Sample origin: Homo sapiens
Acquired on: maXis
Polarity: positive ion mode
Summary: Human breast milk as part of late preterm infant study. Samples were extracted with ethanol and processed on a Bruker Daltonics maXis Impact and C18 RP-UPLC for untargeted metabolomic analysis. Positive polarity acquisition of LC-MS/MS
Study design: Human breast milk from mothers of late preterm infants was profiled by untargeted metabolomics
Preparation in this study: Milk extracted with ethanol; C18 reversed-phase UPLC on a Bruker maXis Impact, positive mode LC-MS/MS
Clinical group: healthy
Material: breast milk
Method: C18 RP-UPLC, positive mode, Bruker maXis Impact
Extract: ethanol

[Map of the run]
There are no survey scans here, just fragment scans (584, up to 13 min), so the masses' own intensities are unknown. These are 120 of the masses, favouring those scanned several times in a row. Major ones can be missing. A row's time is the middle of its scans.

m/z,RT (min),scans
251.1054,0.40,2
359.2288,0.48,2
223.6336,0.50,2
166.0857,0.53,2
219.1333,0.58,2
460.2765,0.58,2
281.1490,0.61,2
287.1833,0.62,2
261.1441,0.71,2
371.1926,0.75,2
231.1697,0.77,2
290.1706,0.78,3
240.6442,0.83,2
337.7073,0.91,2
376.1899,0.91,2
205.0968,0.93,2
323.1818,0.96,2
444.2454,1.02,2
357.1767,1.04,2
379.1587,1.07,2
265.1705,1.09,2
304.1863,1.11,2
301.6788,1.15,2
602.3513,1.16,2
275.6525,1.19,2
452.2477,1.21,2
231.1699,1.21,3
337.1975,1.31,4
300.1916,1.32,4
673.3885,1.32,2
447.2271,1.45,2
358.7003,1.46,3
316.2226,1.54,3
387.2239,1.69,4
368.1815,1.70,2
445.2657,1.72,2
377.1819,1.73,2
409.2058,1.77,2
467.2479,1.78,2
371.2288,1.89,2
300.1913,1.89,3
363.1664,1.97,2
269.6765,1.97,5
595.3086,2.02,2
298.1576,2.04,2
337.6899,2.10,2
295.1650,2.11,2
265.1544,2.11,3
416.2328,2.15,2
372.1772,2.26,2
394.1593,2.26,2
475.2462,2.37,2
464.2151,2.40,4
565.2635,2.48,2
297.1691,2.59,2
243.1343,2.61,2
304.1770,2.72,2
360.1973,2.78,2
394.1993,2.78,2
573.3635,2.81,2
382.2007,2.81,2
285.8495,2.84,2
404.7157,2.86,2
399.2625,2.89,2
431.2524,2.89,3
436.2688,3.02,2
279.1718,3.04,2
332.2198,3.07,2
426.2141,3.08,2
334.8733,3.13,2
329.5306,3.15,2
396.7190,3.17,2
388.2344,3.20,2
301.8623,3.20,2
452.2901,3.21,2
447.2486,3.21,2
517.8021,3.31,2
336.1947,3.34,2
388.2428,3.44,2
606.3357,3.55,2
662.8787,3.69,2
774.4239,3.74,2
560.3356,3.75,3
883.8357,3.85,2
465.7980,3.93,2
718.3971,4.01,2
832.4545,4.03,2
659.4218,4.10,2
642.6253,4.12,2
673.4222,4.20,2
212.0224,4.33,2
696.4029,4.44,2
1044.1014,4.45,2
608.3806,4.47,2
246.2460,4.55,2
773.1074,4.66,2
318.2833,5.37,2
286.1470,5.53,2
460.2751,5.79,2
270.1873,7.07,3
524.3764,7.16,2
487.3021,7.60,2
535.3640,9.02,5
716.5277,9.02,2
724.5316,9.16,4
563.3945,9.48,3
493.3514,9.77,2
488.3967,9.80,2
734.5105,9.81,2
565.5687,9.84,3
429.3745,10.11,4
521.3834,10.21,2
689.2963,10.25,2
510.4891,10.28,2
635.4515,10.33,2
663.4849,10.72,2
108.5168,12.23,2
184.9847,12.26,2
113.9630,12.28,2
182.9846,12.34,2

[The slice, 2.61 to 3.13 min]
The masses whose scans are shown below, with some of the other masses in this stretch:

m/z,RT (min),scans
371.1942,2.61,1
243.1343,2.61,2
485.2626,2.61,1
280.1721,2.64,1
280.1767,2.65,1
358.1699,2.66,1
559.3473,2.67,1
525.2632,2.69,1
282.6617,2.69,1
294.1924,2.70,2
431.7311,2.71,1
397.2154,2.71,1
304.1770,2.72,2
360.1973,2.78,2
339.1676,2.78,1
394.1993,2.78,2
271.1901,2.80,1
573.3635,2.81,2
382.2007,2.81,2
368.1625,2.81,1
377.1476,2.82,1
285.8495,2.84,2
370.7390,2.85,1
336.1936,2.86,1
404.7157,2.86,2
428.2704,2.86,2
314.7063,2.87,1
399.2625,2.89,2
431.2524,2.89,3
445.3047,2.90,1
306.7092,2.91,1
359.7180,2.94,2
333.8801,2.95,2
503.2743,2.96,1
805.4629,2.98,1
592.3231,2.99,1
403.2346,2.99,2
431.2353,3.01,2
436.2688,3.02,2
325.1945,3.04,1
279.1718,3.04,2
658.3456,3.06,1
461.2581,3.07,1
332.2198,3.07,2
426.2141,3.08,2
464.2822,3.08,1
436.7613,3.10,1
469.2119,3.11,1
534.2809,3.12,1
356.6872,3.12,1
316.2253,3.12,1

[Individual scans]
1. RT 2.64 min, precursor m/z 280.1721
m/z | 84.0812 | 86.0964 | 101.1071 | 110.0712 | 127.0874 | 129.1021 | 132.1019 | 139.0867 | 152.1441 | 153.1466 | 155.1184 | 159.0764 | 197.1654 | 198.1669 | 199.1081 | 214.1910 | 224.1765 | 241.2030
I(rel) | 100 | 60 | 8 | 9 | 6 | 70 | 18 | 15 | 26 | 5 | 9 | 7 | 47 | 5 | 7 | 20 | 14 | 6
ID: Small ions: 152.1441 C10H18N+, 101.1071 C5H13N2+, 86.0964 C5H12N+, 84.0812 C5H10N+.

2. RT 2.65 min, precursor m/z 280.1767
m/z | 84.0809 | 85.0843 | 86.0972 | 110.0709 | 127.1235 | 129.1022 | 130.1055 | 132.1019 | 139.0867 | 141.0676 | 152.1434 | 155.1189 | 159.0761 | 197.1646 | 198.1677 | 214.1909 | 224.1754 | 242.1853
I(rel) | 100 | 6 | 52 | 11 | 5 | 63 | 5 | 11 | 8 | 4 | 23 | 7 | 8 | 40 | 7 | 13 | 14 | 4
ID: Small ions: 155.1189 C8H15N2O+, 152.1434 C10H18N+, 86.0972 C5H12N+, 84.0809 C5H10N+. Formula candidates: C13H22N5O2+ 0.10.

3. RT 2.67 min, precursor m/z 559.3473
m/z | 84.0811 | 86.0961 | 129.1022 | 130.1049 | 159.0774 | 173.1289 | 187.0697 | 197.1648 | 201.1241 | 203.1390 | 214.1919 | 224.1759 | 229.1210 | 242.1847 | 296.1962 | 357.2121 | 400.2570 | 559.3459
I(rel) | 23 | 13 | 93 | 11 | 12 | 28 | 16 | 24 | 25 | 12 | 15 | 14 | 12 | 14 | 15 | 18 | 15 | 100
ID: Small ions: 86.0961 C5H12N+, 84.0811 C5H10N+.

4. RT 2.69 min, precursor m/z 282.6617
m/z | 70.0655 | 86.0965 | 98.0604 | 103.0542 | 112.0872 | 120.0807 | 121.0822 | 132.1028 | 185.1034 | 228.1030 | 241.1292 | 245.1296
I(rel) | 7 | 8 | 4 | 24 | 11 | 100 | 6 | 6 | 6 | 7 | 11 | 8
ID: Small ions: 70.0655 C4H8N+.

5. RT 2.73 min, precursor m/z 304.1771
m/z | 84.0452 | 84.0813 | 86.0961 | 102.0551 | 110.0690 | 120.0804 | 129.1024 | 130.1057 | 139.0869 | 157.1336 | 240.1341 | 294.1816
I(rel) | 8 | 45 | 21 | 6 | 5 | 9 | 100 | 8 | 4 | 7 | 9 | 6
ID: Best ion formula, uncertain: C14H26NO6+. The call may need more than this one scan. Much of the strong signal is not assigned to this ion.

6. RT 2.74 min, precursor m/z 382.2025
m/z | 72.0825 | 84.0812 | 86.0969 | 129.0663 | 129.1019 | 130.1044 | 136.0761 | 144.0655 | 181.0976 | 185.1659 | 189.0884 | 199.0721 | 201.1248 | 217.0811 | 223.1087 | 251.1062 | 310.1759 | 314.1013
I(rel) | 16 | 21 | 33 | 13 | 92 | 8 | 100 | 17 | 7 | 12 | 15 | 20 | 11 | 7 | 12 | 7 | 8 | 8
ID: Small ions: 86.0969 C5H12N+, 84.0812 C5H10N+.

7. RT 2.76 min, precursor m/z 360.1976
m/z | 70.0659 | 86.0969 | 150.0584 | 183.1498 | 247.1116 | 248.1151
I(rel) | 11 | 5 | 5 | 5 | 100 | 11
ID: [M+H]+ of C16H29N3O4S; a weak lead is Ile-Pro-Met, CCC(C)C(N)C(=O)N1CCCC1C(=O)NC(CCSC)C(=O)O or something close to it.
Peak assignments:
- 247.1116 C10H19N2O3S+ loss of C6H11NO
- 183.1498 C10H19N2O+ loss of C6H11NO3S
- 150.0584 C5H12NO2S+
- 86.0969 C5H12N+
- 70.0659 C4H8N+
Chance of each structure for C16H29N3O4S [M+H]+:
- Ile-Pro-Met, CCC(C)C(N)C(=O)N1CCCC1C(=O)NC(CCSC)C(=O)O: 24%
- Leu-Pro-Met, CSCCC(NC(=O)C1CCCN1C(=O)C(N)CC(C)C)C(=O)O: 8%
- something else: 68%

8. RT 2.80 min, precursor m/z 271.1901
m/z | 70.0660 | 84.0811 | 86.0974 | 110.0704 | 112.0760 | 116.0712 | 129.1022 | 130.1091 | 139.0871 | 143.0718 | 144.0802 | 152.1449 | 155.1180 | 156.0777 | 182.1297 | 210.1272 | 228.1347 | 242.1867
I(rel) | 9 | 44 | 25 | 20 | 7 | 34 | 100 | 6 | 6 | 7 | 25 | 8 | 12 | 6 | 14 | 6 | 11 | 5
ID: Small ions: 86.0974 C5H12N+, 84.0811 C5H10N+, 70.0660 C4H8N+.

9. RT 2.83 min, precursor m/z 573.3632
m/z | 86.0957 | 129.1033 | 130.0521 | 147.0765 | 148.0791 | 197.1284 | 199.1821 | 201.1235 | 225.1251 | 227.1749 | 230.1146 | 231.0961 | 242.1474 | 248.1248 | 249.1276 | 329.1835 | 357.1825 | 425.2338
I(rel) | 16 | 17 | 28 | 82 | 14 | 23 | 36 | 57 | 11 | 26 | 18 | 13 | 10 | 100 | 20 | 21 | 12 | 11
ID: [M+H]+ of C26H48N6O8; a weak lead is CCC(C)C(NC(=O)C(N)CC(C)C)C(=O)NC(C(=O)NC(C(=O)NC(CCC(N)=O)C(=O)O)C(C)O)C(C)C or something close to it.
Peak assignments:
- 425.2338 C15H33N6O8+ loss of C11H16
- 329.1835 C14H25N4O5+
- 227.1749 C12H23N2O2+
- 201.1235 C9H17N2O3+
- 197.1284 C10H17N2O2+
- 147.0765 C5H11N2O3+
- 86.0957 C5H12N+
Chance of each structure for C26H48N6O8 [M+H]+:
- CCC(C)C(NC(=O)C(N)CC(C)C)C(=O)NC(C(=O)NC(C(=O)NC(CCC(N)=O)C(=O)O)C(C)O)C(C)C: 24%
- something else: 76%

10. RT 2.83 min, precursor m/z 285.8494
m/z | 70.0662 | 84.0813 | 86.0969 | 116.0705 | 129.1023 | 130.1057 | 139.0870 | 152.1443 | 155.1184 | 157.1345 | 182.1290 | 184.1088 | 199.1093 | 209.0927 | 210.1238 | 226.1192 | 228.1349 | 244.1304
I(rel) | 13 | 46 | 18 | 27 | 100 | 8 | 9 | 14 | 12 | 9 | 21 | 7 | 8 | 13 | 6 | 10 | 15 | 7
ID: Small ions: 84.0813 C5H10N+, 70.0662 C4H8N+.

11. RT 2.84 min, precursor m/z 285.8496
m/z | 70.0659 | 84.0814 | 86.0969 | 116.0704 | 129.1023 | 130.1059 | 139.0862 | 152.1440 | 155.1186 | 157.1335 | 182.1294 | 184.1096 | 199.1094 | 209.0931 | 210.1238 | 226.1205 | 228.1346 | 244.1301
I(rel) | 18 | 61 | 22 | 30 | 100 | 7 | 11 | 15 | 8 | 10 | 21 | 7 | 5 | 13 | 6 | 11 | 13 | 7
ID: Small ions: 84.0814 C5H10N+, 70.0659 C4H8N+.

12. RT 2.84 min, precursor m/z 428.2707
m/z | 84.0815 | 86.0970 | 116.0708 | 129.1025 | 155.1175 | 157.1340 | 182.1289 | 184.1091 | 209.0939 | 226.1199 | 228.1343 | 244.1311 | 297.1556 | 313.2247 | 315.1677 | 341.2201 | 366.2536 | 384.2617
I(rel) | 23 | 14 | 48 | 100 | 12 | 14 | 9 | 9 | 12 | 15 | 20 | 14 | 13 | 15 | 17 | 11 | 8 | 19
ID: Small ions: 116.0708 C5H10NO2+, 86.0970 C5H12N+, 84.0815 C5H10N+.

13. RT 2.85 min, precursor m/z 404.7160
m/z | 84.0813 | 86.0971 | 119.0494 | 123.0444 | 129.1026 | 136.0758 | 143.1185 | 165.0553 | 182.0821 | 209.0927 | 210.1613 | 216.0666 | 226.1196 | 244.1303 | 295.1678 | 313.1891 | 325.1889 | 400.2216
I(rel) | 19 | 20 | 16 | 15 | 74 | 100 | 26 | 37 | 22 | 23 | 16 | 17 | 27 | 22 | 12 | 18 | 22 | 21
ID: Small ions: 143.1185 C7H15N2O+, 86.0971 C5H12N+, 84.0813 C5H10N+.

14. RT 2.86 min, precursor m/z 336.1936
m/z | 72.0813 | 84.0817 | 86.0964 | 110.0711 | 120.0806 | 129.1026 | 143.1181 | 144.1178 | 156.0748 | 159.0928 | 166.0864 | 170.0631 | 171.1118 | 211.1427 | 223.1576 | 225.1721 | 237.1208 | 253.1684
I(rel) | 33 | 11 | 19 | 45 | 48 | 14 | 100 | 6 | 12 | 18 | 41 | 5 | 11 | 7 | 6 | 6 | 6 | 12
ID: [M+H]+ of C17H25N3O4; a weak lead is Ala-Val-Phe, CC(N)C(=O)NC(C(=O)NC(Cc1ccccc1)C(=O)O)C(C)C or something close to it. Class: Polypeptides.
Peak assignments:
- 237.1208 C12H17N2O3+ loss of C5H9NO
- 211.1427 C11H19N2O2+ loss of C6H7NO2
- 171.1118 C8H15N2O2+ loss of C9H11NO2
- 166.0864 C9H12NO2+ loss of C8H14N2O2
- 156.0748 C6H10N3O2+ loss of C11H16O2
- 143.1181 C7H15N2O+ loss of C10H11NO3
- 120.0806 C8H10N+
- 110.0711 C5H8N3+
- 86.0964 C5H12N+
- 84.0817 C5H10N+
- 72.0813 C4H10N+
Chance of each structure for C17H25N3O4 [M+H]+:
- Ala-Val-Phe, CC(N)C(=O)NC(C(=O)NC(Cc1ccccc1)C(=O)O)C(C)C: 24%
- Val-Ala-Phe, CC(NC(=O)C(N)C(C)C)C(=O)NC(Cc1ccccc1)C(=O)O: 7%
- something else: 69%

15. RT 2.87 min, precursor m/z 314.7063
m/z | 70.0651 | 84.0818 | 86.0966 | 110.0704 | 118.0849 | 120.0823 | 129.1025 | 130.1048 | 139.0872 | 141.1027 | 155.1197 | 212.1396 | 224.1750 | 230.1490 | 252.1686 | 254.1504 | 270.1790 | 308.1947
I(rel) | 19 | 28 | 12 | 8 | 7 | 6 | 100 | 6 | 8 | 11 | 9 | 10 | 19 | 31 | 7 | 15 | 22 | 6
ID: Small ions: 86.0966 C5H12N+, 84.0818 C5H10N+, 70.0651 C4H8N+.

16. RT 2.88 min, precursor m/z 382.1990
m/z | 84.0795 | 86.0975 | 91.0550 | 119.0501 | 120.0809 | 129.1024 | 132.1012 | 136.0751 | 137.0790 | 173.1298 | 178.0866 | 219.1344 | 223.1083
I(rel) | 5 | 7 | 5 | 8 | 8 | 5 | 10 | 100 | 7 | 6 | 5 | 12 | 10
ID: Likely formula C18H27N3O6 ([M+H]+, ion C18H28N3O6+). Class: Polypeptides.
Peak assignments:
- 223.1083 C11H15N2O3+ loss of C7H13NO3
- 219.1344 C9H19N2O4+ loss of C9H9NO2
- 178.0866 C10H12NO2+
- 136.0751 C8H10NO+
- 132.1012 C6H14NO2+
- 120.0809 C8H10N+
- 119.0501 C8H7O+
- 91.0550 C7H7+
- 86.0975 C5H12N+
- 84.0795 C5H10N+

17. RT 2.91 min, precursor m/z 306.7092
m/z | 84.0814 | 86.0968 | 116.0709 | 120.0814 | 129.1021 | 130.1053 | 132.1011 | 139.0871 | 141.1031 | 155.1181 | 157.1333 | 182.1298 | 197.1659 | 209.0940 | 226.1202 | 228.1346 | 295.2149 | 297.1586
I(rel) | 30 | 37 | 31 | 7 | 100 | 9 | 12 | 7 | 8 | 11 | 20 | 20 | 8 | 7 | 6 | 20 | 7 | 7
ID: Small ions: 86.0968 C5H12N+, 84.0814 C5H10N+.

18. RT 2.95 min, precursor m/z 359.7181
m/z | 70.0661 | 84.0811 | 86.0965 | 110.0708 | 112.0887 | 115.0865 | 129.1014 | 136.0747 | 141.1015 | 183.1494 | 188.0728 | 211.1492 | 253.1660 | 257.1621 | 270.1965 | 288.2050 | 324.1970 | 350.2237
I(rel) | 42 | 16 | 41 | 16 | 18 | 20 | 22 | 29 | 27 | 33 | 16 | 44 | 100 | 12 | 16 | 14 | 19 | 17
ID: Small ions: 115.0865 C5H11N2O+, 86.0965 C5H12N+, 84.0811 C5H10N+, 70.0661 C4H8N+.

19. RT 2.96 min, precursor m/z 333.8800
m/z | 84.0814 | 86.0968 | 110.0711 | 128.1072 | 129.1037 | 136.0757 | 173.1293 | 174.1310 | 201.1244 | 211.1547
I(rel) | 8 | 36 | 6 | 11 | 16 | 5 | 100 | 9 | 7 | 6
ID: Small ions: 86.0968 C5H12N+, 84.0814 C5H10N+.

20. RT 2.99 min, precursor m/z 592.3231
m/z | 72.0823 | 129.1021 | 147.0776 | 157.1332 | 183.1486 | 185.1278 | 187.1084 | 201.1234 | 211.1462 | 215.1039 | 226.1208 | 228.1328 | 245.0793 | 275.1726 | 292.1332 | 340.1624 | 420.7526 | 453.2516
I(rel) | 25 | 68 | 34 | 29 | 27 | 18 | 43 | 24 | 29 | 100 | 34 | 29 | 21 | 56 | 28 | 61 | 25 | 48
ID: No annotation.

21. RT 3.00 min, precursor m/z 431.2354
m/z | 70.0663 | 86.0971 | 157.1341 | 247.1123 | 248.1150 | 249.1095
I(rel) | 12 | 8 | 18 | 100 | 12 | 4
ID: [M+H]+ of C19H34N4O5S; a weak lead is CCC(C)C(NC(=O)C(C)N)C(=O)N1CCCC1C(=O)NC(CCSC)C(=O)O or something close to it. Class: Polypeptides.
Peak assignments:
- 249.1095 C14H17O4+
- 247.1123 C10H19N2O3S+ loss of C9H16N2O2
- 157.1341 C8H17N2O+
- 86.0971 C5H12N+
- 70.0663 C4H8N+
Chance of each structure for C19H34N4O5S [M+H]+:
- CCC(C)C(NC(=O)C(C)N)C(=O)N1CCCC1C(=O)NC(CCSC)C(=O)O: 35%
- CSCCC(NC(=O)C1CCCN1C(=O)C(CC(C)C)NC(=O)C(C)N)C(=O)O: 18%
- something else: 47%

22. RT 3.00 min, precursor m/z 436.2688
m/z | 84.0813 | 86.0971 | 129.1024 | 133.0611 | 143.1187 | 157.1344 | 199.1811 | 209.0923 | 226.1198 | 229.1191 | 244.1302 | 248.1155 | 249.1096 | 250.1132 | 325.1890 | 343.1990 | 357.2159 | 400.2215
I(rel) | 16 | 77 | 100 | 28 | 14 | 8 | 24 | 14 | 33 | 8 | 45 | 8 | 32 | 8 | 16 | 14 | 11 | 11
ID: Small ions: 157.1344 C8H17N2O+, 143.1187 C7H15N2O+, 86.0971 C5H12N+, 84.0813 C5H10N+.

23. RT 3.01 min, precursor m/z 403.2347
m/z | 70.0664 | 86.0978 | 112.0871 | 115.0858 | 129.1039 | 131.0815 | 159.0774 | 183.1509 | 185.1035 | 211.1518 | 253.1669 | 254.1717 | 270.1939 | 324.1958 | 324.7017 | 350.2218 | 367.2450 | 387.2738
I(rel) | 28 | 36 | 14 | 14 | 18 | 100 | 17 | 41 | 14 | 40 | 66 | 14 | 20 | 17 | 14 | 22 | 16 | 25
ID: Small ions: 115.0858 C5H11N2O+, 70.0664 C4H8N+.

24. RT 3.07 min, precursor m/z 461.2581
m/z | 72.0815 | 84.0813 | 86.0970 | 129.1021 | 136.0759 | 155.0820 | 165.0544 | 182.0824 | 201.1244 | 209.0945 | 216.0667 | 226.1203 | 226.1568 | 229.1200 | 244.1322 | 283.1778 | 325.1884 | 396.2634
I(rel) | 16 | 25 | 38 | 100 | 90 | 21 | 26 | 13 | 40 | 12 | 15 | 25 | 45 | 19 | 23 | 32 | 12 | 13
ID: Small ions: 86.0970 C5H12N+, 84.0813 C5H10N+, 72.0815 C4H10N+.

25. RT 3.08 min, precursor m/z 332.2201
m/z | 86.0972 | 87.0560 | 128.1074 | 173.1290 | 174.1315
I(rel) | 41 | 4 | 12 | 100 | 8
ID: Likely formula C15H29N3O5 ([M+H]+, ion C15H30N3O5+). Class: Carboxylic acids and derivatives.
Peak assignments:
- 173.1290 C8H17N2O2+ loss of C7H13NO3
- 128.1074 C7H14NO+
- 87.0560 C3H7N2O+
- 86.0972 C5H12N+
Chance of each structure for C15H29N3O5 [M+H]+:
- Ser-Ile-Ile, CCC(C)C(NC(=O)C(NC(=O)C(N)CO)C(C)CC)C(=O)O: 16%
- Ser-Ile-Leu, CCC(C)C(NC(=O)C(N)CO)C(=O)NC(CC(C)C)C(=O)O: 10%
- Ser-Leu-Leu, CC(C)CC(NC(=O)C(CC(C)C)NC(=O)C(N)CO)C(=O)O: 4%
- Ser-Leu-Ile, CCC(C)C(NC(=O)C(CC(C)C)NC(=O)C(N)CO)C(=O)O: 4%
- something else: 66%

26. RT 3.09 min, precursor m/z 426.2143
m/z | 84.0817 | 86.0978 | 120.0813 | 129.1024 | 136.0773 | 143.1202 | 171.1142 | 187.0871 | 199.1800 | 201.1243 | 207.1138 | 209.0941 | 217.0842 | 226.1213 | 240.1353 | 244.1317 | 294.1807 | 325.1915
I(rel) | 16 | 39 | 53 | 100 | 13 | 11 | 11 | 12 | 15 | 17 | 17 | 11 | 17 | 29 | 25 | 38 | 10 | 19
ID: Small ions: 120.0813 C8H10N+, 84.0817 C5H10N+.

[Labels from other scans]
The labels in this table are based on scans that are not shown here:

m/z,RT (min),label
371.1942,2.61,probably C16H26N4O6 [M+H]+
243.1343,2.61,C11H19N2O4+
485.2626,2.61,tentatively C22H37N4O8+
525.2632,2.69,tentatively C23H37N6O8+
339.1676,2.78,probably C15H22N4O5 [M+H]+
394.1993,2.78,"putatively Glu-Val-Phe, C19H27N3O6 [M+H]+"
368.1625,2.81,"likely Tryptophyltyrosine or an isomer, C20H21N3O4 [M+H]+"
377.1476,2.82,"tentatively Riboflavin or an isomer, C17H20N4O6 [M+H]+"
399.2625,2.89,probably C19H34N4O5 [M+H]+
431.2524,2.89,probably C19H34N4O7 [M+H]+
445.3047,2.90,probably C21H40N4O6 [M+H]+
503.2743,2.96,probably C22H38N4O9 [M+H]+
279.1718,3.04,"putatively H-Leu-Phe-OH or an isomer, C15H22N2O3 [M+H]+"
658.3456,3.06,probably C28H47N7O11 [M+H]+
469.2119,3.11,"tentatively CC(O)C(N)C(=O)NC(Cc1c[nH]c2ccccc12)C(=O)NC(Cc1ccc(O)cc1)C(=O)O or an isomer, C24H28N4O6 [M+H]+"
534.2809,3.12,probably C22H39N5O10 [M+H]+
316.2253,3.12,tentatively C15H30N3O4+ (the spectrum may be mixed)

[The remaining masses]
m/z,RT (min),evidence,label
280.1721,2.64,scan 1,unknown
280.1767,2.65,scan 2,unknown
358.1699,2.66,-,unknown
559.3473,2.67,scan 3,unknown
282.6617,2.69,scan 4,unknown
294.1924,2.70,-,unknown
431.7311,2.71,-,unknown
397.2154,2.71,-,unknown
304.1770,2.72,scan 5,tentatively C14H26NO6+ (the spectrum may be mixed)
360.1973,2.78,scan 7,"tentatively Ile-Pro-Met or an isomer, C16H29N3O4S [M+H]+"
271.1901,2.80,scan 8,unknown
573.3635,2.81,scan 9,"tentatively CCC(C)C(NC(=O)C(N)CC(C)C)C(=O)NC(C(=O)NC(C(=O)NC(CCC(N)=O)C(=O)O)C(C)O)C(C)C or an isomer, C26H48N6O8 [M+H]+"
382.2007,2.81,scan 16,probably C18H27N3O6 [M+H]+
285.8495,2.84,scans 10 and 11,unknown
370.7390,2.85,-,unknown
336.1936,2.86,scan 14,"tentatively Ala-Val-Phe or an isomer, C17H25N3O4 [M+H]+"
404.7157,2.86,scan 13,unknown
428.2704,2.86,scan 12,unknown
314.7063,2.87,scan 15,unknown
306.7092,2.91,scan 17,unknown
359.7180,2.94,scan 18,unknown
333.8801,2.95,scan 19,unknown
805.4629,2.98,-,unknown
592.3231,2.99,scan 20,unknown
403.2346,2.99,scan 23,unknown
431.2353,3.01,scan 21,"tentatively CCC(C)C(NC(=O)C(C)N)C(=O)N1CCCC1C(=O)NC(CCSC)C(=O)O or an isomer, C19H34N4O5S [M+H]+"
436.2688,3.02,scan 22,unknown
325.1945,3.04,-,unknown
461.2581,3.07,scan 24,unknown
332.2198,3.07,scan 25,probably C15H29N3O5 [M+H]+
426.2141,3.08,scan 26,unknown
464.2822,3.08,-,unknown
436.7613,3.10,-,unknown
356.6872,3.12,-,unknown